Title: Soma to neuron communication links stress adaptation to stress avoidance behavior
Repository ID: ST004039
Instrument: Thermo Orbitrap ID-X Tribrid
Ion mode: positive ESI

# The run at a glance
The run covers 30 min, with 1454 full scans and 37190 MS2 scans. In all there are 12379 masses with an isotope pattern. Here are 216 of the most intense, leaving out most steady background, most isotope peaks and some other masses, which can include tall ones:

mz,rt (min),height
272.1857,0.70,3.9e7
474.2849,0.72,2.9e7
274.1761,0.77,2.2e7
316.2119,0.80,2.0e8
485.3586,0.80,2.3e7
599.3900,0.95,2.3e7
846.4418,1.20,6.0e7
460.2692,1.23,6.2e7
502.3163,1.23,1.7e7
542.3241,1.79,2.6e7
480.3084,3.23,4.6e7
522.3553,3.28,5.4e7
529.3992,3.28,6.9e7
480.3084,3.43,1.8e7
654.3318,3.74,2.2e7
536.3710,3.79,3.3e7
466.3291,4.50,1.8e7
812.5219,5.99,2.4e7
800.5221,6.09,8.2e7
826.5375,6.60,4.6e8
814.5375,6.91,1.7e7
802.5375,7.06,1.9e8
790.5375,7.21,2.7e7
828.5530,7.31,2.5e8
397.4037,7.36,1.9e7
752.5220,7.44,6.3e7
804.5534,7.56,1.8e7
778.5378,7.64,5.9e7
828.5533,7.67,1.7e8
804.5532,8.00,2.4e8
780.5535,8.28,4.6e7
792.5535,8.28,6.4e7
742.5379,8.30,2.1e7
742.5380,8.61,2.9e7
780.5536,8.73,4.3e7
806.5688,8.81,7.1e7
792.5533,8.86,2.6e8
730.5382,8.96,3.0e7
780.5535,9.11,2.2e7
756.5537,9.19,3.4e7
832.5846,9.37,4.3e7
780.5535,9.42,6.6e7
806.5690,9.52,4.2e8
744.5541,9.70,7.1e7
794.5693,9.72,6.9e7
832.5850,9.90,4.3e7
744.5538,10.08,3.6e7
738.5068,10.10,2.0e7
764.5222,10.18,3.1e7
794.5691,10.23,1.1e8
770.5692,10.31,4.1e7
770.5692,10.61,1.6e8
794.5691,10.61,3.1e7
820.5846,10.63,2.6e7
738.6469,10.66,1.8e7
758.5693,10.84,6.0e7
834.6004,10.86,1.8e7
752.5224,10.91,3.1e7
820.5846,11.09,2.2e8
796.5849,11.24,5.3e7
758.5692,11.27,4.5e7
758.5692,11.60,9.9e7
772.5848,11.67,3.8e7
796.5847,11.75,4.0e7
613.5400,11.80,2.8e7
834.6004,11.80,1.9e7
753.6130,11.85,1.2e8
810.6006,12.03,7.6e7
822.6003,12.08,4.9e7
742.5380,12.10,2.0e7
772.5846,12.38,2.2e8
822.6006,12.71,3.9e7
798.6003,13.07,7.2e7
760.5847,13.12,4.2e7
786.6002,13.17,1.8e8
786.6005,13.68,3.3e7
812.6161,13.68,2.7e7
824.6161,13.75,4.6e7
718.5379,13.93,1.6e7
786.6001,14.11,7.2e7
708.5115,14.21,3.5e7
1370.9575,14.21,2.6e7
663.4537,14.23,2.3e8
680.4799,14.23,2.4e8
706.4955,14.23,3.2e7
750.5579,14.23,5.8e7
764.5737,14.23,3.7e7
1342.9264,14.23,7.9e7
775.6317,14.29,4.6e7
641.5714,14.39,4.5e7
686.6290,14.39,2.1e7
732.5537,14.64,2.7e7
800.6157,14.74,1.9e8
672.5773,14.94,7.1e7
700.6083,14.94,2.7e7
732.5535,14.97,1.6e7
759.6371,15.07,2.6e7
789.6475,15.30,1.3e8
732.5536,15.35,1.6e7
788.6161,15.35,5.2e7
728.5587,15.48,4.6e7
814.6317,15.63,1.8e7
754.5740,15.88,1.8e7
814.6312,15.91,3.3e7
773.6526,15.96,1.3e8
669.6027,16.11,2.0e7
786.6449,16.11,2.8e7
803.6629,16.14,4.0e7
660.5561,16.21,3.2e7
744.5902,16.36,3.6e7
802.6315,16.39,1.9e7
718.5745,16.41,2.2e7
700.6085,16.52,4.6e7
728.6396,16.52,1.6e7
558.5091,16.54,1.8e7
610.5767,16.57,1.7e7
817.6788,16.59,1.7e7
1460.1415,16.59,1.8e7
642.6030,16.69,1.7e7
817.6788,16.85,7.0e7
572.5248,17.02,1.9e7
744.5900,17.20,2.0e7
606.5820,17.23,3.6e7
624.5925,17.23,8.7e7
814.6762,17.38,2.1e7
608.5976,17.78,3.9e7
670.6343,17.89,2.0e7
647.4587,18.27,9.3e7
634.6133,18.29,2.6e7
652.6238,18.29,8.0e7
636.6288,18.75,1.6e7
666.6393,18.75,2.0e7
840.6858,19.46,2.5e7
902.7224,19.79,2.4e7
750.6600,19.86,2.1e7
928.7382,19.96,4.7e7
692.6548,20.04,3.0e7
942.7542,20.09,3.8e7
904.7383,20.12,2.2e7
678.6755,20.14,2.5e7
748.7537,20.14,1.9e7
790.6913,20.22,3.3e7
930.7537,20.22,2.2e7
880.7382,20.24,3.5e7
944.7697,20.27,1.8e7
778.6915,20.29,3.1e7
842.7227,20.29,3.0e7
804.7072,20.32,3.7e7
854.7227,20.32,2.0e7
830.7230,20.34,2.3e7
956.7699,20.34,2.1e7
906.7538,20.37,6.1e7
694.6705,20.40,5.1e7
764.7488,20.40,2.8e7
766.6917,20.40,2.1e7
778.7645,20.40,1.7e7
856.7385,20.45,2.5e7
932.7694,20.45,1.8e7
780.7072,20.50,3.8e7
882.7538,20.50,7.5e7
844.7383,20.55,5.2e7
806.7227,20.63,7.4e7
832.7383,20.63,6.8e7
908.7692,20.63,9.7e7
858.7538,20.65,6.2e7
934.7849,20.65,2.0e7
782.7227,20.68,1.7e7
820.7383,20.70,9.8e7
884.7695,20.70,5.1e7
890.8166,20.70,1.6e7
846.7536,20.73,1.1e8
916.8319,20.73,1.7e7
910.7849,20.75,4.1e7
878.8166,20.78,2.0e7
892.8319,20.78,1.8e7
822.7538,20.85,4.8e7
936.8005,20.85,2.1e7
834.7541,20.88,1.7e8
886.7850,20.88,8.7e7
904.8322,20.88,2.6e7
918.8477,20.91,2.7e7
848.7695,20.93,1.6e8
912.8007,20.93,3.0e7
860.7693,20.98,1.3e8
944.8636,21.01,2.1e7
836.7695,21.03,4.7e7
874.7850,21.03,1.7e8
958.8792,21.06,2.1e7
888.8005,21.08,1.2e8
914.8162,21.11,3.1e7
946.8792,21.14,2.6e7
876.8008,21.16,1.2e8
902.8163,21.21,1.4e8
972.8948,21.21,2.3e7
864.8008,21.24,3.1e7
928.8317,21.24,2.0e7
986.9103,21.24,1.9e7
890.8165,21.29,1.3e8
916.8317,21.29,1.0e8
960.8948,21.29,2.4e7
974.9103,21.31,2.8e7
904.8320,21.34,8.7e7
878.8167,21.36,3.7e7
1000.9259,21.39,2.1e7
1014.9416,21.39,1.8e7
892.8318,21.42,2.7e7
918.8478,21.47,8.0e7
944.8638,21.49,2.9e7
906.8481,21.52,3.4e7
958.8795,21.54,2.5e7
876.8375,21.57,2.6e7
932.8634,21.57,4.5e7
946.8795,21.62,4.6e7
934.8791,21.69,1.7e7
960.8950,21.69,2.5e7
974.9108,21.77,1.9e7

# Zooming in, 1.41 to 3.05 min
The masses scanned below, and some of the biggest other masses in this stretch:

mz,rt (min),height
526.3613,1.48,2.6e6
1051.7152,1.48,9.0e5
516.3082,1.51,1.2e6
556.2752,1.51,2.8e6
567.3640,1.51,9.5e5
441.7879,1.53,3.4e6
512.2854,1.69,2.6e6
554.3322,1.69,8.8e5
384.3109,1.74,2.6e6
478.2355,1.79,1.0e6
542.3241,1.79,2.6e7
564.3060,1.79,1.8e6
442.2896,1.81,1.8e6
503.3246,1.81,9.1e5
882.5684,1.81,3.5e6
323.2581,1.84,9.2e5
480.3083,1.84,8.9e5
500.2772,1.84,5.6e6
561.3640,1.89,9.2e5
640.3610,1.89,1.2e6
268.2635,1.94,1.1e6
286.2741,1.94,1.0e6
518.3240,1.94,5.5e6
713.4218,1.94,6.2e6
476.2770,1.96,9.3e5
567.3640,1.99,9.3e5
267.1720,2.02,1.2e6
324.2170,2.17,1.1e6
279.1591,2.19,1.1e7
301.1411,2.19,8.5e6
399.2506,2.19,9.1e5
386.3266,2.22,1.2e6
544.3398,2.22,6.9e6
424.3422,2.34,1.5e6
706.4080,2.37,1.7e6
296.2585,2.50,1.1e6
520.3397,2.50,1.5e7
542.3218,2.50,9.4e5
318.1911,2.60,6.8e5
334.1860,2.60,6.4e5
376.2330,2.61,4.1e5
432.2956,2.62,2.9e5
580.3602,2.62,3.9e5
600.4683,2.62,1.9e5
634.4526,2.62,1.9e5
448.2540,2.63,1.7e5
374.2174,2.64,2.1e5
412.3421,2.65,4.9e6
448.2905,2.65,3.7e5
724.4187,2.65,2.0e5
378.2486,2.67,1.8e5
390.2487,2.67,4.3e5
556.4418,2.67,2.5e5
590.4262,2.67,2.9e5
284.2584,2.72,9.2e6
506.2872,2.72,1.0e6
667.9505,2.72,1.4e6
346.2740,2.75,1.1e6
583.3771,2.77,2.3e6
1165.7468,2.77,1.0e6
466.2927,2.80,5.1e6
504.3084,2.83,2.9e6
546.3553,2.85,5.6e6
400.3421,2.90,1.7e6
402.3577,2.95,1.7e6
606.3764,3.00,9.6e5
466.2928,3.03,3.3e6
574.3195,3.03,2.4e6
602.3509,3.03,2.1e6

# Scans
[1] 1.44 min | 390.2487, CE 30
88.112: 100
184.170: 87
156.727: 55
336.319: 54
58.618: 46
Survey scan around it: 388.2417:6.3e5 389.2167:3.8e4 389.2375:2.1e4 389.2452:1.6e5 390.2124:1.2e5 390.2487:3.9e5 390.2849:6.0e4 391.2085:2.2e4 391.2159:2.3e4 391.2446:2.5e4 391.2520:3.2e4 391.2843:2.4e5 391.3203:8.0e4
Best ion formula, uncertain: C19H36NO7+. This ion alone may not settle the call.

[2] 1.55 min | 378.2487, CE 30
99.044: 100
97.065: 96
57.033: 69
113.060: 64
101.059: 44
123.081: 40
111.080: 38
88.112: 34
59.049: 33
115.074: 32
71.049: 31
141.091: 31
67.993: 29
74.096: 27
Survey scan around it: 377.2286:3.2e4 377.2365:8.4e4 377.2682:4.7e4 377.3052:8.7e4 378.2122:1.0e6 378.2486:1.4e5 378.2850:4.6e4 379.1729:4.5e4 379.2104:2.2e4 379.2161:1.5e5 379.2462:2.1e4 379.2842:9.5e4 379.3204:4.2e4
Best ion formula, uncertain: C18H36NO7+. The spectrum may be mixed.
Peak formulas, by exact mass:
141.091 C8H13O2+
123.081 C8H11O+
115.074 C6H11O2+
113.060 C6H9O2+
111.080 C7H11O+
101.059 C5H9O2+
99.044 C5H7O2+
97.065 C6H9O+
71.049 C4H7O+
59.049 C3H7O+
57.033 C3H5O+

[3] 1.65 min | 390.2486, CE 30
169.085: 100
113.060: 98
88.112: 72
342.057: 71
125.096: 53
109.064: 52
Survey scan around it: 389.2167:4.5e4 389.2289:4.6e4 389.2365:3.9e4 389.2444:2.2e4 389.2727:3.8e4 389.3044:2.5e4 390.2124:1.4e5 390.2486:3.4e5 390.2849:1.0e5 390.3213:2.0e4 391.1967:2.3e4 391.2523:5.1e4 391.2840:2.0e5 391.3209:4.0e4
Best ion formula, uncertain: C19H36NO7+. A better scan would help confirm this.
Peak formulas, by exact mass:
169.085 C9H13O3+
125.096 C8H13O+
113.060 C6H9O2+
109.064 C7H9O+
88.112 C5H14N+

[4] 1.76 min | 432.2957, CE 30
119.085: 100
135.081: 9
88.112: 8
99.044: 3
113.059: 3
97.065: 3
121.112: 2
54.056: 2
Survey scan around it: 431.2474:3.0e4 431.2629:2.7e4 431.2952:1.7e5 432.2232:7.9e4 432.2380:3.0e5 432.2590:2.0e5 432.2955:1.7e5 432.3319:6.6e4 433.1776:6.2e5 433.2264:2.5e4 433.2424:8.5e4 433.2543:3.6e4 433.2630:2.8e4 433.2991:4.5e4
Candidate ion formulas, none certain: C22H42NO7+, score 0.91. If C22H42NO7+: fragments: 135.081 C9H11O+, 119.085 C9H11+. The spectrum may be mixed.

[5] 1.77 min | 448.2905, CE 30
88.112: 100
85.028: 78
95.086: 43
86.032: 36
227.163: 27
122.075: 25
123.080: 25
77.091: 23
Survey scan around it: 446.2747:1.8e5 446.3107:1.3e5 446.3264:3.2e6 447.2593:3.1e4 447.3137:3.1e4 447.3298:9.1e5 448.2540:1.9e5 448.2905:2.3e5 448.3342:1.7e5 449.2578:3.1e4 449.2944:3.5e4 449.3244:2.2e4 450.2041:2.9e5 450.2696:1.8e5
Candidate ion formulas, none certain: C22H42NO8+, score 0.87. If C22H42NO8+: assigned product ions: 227.163 C13H23O3+, 123.080 C8H11O+, 95.086 C7H11+, 85.028 C4H5O2+. The spectrum may be mixed.

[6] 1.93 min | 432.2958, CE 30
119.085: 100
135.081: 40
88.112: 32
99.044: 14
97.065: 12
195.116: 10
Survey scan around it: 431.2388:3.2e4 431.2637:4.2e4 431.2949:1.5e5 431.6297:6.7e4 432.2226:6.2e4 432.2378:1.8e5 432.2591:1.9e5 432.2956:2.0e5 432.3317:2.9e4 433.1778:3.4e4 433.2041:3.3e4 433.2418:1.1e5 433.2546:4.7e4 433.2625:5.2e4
Low-mass fragments fit 119.085 C9H11+, 99.044 C5H7O2+, 97.065 C6H9O+, 88.112 C5H14N+. The spectrum may be mixed.

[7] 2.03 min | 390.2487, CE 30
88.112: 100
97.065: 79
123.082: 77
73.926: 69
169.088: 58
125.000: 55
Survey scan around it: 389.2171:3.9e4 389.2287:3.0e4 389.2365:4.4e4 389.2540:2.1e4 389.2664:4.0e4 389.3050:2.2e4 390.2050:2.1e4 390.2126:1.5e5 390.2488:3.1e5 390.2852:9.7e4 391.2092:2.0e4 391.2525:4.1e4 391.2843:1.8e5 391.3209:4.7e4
Best ion formula, uncertain: C19H36NO7+. A better scan would help confirm this. The spectrum may be mixed.
Peak formulas, by exact mass:
169.088 C12H11N+•
97.065 C6H9O+

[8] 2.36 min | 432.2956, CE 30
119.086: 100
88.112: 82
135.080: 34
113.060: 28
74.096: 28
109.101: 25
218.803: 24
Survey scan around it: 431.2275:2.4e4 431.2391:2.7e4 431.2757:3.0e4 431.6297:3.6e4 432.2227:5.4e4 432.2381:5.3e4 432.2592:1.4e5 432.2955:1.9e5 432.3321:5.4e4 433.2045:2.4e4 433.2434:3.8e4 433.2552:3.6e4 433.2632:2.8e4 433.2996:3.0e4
Best ion formula, uncertain: C22H42NO7+. A better scan would help confirm this. The spectrum may be mixed.
Peak formulas, by exact mass:
135.080 C9H11O+
119.086 C9H11+
113.060 C6H9O2+
109.101 C8H13+
88.112 C5H14N+
74.096 C4H12N+

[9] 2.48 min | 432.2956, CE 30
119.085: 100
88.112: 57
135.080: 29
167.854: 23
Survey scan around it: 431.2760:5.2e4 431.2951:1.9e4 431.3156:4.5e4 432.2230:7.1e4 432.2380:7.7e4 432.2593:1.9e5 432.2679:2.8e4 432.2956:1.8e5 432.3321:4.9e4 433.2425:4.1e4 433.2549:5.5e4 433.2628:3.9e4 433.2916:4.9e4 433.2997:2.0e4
Best ion formula, uncertain: C22H42NO7+. A better scan would help confirm this. The spectrum may be mixed.
Peak formulas, by exact mass:
135.080 C9H11O+
119.085 C9H11+
88.112 C5H14N+

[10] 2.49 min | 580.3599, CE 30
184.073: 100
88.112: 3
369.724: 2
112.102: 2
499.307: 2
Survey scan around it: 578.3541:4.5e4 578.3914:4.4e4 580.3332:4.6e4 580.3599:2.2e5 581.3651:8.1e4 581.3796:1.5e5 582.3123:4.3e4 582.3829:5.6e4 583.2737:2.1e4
Tentatively the lipid PC 20:1;O (C28H54NO9P, [M+H]+). A better scan would help confirm this.
Peak formulas, by exact mass:
184.073 C5H15NO4P+

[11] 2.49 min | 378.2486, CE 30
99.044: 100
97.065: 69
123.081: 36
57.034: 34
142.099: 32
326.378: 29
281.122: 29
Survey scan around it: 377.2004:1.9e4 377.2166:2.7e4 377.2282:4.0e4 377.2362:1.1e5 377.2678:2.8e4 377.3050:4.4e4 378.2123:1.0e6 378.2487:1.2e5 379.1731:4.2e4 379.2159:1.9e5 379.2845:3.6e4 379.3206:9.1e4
Best ion formula, uncertain: C18H36NO7+. The spectrum may be mixed.
Peak formulas, by exact mass:
99.044 C5H7O2+
97.065 C6H9O+
57.034 C3H5O+

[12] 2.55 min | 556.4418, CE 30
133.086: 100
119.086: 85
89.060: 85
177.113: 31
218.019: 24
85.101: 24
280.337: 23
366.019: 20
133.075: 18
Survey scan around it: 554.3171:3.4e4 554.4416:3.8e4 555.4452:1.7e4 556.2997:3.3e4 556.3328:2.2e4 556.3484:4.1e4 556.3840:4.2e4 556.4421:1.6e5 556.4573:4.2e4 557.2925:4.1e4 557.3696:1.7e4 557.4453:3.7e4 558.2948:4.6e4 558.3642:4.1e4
[M+NH4]+ of C28H58O9; probably Octaethylene glycol monododecyl ether, CCCCCCCCCCCCOCCOCCOCCOCCOCCOCCOCCOCCO or a near isomer. The spectrum may be mixed.
Peak formulas, by exact mass:
133.086 C6H13O3+
119.086 C9H11+
89.060 C4H9O2+
85.101 C6H13+

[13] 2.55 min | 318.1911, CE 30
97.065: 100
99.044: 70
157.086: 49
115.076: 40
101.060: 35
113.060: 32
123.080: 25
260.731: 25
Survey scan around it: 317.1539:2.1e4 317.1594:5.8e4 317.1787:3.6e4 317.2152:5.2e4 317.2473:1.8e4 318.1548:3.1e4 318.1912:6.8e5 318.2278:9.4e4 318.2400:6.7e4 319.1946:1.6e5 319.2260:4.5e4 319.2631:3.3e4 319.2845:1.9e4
Best ion formula, uncertain: C15H28NO6+.
Peak formulas, by exact mass:
157.086 C8H13O3+
123.080 C8H11O+
115.076 C6H11O2+
113.060 C6H9O2+
101.060 C5H9O2+
99.044 C5H7O2+
97.065 C6H9O+

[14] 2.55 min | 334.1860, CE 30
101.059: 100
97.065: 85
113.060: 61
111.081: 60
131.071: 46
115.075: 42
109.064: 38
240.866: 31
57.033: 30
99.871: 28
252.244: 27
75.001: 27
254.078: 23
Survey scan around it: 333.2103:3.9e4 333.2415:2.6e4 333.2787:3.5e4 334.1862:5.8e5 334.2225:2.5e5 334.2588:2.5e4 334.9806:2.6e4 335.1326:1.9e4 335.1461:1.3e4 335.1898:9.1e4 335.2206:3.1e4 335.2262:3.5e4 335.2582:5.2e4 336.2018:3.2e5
Ion C15H28NO7+, likely [M+NH4]+ of C15H24O7; structure open.
Peak formulas, by exact mass:
131.071 C6H11O3+
115.075 C6H11O2+
113.060 C6H9O2+
111.081 C7H11O+
109.064 C7H9O+
101.059 C5H9O2+
97.065 C6H9O+
57.033 C3H5O+

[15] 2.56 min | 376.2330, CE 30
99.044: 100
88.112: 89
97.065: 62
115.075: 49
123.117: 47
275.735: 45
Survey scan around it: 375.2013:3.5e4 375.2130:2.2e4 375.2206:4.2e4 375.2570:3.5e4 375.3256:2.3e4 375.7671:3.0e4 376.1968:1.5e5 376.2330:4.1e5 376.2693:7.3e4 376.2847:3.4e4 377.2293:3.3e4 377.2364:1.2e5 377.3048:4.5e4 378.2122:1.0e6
Best ion formula, uncertain: C18H34NO7+. A better scan would help confirm this.
Peak formulas, by exact mass:
123.117 C9H15+
115.075 C6H11O2+
99.044 C5H7O2+
97.065 C6H9O+
88.112 C5H14N+

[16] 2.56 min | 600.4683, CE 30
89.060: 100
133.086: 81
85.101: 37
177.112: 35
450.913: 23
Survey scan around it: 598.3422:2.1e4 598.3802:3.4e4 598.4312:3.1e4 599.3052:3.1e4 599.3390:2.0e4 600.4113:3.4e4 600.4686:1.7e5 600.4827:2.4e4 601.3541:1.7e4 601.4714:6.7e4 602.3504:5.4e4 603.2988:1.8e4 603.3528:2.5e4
[M+NH4]+ of C30H62O10; probably Polidocanol, CCCCCCCCCCCCOCCOCCOCCOCCOCCOCCOCCOCCOCCO or a near isomer. Likely class: Organooxygen compounds.
Chance of each structure for C30H62O10 [M+NH4]+:
Polidocanol, CCCCCCCCCCCCOCCOCCOCCOCCOCCOCCOCCOCCOCCO: 49%
CCCCCCOCCOCCOCCOCCOCCOCCOCCOCCOCCOCCCCCC: 7%
other: 44%
Peak formulas, by exact mass:
177.112 C8H17O4+
133.086 C6H13O3+
89.060 C4H9O2+
85.101 C6H13+

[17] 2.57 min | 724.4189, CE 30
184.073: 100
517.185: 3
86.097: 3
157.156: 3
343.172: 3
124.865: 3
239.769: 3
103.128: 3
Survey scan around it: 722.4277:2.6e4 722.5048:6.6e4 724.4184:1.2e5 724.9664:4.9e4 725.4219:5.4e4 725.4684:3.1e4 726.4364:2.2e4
Tentatively the lipid PS 32:6 (C38H62NO10P, [M+H]+).
Peak formulas, by exact mass:
184.073 C5H15NO4P+

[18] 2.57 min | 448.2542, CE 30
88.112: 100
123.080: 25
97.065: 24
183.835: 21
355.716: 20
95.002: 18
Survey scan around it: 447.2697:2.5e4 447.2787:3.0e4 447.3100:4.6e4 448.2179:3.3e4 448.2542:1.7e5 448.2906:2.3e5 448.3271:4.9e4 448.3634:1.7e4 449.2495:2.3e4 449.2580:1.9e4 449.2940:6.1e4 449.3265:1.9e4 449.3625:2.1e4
Low-mass fragments fit 123.080 C8H11O+, 97.065 C6H9O+, 88.112 C5H14N+. The spectrum may be mixed.

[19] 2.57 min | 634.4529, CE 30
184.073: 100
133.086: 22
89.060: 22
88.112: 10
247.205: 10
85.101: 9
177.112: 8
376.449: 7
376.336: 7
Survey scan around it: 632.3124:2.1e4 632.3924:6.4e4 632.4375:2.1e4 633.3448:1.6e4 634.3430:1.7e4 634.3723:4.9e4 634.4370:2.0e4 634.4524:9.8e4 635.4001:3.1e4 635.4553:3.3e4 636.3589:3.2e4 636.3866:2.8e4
Low-mass fragments fit 133.086 C6H13O3+, 89.060 C4H9O2+, 88.112 C5H14N+, 85.101 C6H13+. Commonly read as 133.086 (polyethylene glycol unit), 89.060 (polyethylene glycol unit), though other structures fit.

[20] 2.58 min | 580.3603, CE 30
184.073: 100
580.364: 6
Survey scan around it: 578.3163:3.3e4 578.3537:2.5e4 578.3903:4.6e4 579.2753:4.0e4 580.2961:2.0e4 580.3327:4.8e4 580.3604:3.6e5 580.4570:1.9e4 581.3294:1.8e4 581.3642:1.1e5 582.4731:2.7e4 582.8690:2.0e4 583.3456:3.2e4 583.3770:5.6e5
Tentatively the lipid PC 20:1;O (C28H54NO9P, [M+H]+). A better scan would help confirm this.
Peak formulas, by exact mass:
580.364 C28H55NO9P+ (precursor)
184.073 C5H15NO4P+

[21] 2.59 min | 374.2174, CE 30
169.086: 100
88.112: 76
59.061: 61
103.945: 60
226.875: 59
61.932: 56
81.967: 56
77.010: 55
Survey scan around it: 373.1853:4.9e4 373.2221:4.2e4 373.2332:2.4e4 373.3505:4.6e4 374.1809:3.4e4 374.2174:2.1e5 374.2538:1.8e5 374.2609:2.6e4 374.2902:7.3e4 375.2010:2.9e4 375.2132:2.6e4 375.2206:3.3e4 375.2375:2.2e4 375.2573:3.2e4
Best ion formula, uncertain: C18H32NO7+. A better scan would help confirm this. Some main peaks are unassigned, so the spectrum may be mixed. The spectrum may be mixed.

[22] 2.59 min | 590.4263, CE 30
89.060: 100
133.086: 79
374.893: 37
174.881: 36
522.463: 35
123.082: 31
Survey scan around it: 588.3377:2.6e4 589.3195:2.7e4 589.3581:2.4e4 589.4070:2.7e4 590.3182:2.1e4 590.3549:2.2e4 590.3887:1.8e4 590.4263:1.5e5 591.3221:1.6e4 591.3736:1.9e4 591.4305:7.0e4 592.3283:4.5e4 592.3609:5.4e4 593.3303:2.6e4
Tentatively CCCCCCCCCc1ccc(OCCOCCOCCOCCOCCOCCOCCOCCO)cc1 (C31H56O9, [M+NH4]+).
Chance of each structure for C31H56O9 [M+NH4]+:
CCCCCCCCCc1ccc(OCCOCCOCCOCCOCCOCCOCCOCCO)cc1: 53%
other: 47%

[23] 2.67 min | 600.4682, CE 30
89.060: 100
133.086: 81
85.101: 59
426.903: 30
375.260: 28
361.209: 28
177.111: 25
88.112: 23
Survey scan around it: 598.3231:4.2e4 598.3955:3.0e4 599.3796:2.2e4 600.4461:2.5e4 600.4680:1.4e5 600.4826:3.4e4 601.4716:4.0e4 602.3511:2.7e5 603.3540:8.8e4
The ion is C30H66NO10+. Likely class: Organooxygen compounds.
Peak formulas, by exact mass:
177.111 C8H17O4+
133.086 C6H13O3+
89.060 C4H9O2+
85.101 C6H13+

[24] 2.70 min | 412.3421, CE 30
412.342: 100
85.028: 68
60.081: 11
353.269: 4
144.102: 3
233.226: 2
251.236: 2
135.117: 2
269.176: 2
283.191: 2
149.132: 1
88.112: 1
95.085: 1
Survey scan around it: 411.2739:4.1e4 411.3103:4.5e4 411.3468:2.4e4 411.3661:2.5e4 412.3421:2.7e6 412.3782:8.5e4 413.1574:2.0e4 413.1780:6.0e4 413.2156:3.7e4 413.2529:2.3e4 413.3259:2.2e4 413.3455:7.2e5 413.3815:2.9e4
acylcarnitine; CAR 17:1; C24H45NO4; [M+H]+. Double-bond position and branching are not determined.
Peak formulas, by exact mass:
412.342 C24H46NO4+ (precursor)
353.269 C21H37O4+ (loss of C3H9N)
144.102 C7H14NO2+
85.028 C4H5O2+
60.081 C3H10N+

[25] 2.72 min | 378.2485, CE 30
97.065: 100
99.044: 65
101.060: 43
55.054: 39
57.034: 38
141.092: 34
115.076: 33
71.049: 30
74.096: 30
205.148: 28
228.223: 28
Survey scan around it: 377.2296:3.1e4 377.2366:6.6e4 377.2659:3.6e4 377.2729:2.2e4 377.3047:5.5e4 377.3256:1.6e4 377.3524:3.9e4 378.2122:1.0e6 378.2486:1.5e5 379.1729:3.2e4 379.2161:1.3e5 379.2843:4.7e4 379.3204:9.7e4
The ion is C18H36NO7+.
Peak formulas, by exact mass:
141.092 C8H13O2+
115.076 C6H11O2+
101.060 C5H9O2+
99.044 C5H7O2+
97.065 C6H9O+
71.049 C4H7O+
57.034 C3H5O+
55.054 C4H7+

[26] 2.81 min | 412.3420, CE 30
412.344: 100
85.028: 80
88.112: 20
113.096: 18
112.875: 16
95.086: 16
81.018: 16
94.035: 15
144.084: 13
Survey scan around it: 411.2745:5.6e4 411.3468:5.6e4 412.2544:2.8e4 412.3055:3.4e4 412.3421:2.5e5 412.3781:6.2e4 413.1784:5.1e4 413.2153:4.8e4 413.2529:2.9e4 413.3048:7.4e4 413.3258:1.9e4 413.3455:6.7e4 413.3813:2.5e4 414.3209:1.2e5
Best ion formula, uncertain: C24H46NO4+.
Peak formulas, by exact mass:
412.344 C24H46NO4+ (precursor)
113.096 C7H13O+
95.086 C7H11+
88.112 C5H14N+
85.028 C4H5O2+

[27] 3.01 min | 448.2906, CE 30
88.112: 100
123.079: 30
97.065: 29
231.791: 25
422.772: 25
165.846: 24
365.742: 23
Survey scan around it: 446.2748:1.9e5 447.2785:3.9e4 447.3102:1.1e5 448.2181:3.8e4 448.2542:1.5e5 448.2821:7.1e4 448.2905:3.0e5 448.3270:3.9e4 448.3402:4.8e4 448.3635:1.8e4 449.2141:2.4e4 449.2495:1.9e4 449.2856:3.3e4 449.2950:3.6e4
Low-mass fragments fit 97.065 C6H9O+, 88.112 C5H14N+. The spectrum may be mixed.

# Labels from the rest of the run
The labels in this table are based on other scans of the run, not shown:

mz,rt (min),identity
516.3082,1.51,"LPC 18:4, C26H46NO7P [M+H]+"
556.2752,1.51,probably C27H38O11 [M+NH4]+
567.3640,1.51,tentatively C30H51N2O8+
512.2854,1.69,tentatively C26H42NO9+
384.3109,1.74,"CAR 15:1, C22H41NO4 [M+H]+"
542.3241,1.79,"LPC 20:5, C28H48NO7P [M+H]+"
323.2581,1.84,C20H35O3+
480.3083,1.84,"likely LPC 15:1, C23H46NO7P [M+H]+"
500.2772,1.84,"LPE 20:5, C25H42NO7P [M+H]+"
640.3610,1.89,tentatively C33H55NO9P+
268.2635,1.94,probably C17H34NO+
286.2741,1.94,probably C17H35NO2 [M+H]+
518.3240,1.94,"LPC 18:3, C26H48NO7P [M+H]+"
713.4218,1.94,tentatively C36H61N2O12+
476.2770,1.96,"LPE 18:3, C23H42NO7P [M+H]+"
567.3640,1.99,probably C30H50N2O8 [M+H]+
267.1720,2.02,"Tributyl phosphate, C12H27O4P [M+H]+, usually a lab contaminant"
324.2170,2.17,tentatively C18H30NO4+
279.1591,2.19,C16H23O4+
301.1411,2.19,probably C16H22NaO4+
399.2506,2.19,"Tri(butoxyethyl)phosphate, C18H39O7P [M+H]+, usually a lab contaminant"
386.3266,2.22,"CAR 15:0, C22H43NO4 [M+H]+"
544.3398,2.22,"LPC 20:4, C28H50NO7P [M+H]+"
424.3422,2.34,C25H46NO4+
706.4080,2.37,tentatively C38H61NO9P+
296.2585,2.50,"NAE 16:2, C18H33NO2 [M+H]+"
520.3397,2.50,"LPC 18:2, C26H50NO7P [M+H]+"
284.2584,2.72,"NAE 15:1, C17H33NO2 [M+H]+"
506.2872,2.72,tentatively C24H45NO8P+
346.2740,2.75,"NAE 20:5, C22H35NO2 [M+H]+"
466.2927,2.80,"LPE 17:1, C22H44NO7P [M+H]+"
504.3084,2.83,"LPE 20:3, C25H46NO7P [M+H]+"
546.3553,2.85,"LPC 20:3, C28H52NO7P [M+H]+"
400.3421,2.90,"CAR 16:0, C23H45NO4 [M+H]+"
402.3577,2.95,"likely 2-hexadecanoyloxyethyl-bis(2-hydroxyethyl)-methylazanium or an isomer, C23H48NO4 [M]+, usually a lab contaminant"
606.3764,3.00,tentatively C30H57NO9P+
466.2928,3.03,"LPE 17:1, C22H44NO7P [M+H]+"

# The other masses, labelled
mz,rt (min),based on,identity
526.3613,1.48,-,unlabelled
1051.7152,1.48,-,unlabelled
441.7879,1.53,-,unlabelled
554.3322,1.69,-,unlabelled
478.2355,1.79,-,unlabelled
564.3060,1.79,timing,probably [M+Na]+ of the molecule that gives 542.3241 (LPC 20:5)
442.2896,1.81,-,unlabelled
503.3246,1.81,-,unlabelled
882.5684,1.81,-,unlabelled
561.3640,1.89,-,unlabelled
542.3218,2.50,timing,probably [M+Na]+ of the molecule that gives 520.3397 (LPC 18:2)
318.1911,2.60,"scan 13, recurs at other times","tentatively C15H28NO6+ (perhaps background, or a peak's tail)"
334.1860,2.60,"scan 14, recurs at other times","probably C15H24O7 [M+NH4]+ (perhaps background, or a peak's tail)"
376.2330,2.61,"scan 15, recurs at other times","tentatively C18H34NO7+ (perhaps background, or a peak's tail)"
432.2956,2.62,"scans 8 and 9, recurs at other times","tentatively C22H42NO7+ (the spectrum may be mixed) (perhaps background, or a peak's tail)"
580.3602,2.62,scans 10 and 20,"tentatively PC 20:1;O, C28H54NO9P [M+H]+"
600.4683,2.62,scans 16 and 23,"likely Polidocanol or an isomer, C30H62O10 [M+NH4]+, usually a lab contaminant"
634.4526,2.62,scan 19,unlabelled
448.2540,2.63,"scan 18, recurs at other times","unlabelled (perhaps background, or a peak's tail)"
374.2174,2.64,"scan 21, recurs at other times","tentatively C18H32NO7+ (the spectrum may be mixed) (perhaps background, or a peak's tail)"
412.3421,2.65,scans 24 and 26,"CAR 17:1, C24H45NO4 [M+H]+"
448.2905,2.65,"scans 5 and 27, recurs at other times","unlabelled (perhaps background, or a peak's tail)"
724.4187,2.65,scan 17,"tentatively PS 32:6, C38H62NO10P [M+H]+"
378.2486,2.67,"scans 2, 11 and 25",tentatively C18H36NO7+ (the spectrum may be mixed)
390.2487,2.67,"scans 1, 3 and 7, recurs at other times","tentatively C19H36NO7+ (perhaps background, or a peak's tail)"
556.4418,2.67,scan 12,"likely Octaethylene glycol monododecyl ether or an isomer, C28H58O9 [M+NH4]+ (the spectrum may be mixed), usually a lab contaminant"
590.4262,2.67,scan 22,"tentatively CCCCCCCCCc1ccc(OCCOCCOCCOCCOCCOCCOCCOCCO)cc1, C31H56O9 [M+NH4]+, usually a lab contaminant"
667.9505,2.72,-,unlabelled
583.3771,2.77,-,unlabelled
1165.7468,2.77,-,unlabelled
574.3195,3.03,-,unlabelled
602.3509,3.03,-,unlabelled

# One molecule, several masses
- At 1.79 min, 2 masses probably come from one molecule, LPC 20:5 (C28H48NO7P): 542.3241 [M+H]+ and 564.3060 [M+Na]+.
- At 2.50 min, 2 masses probably come from one molecule, LPC 18:2 (C26H50NO7P): 520.3397 [M+H]+ and 542.3218 [M+Na]+.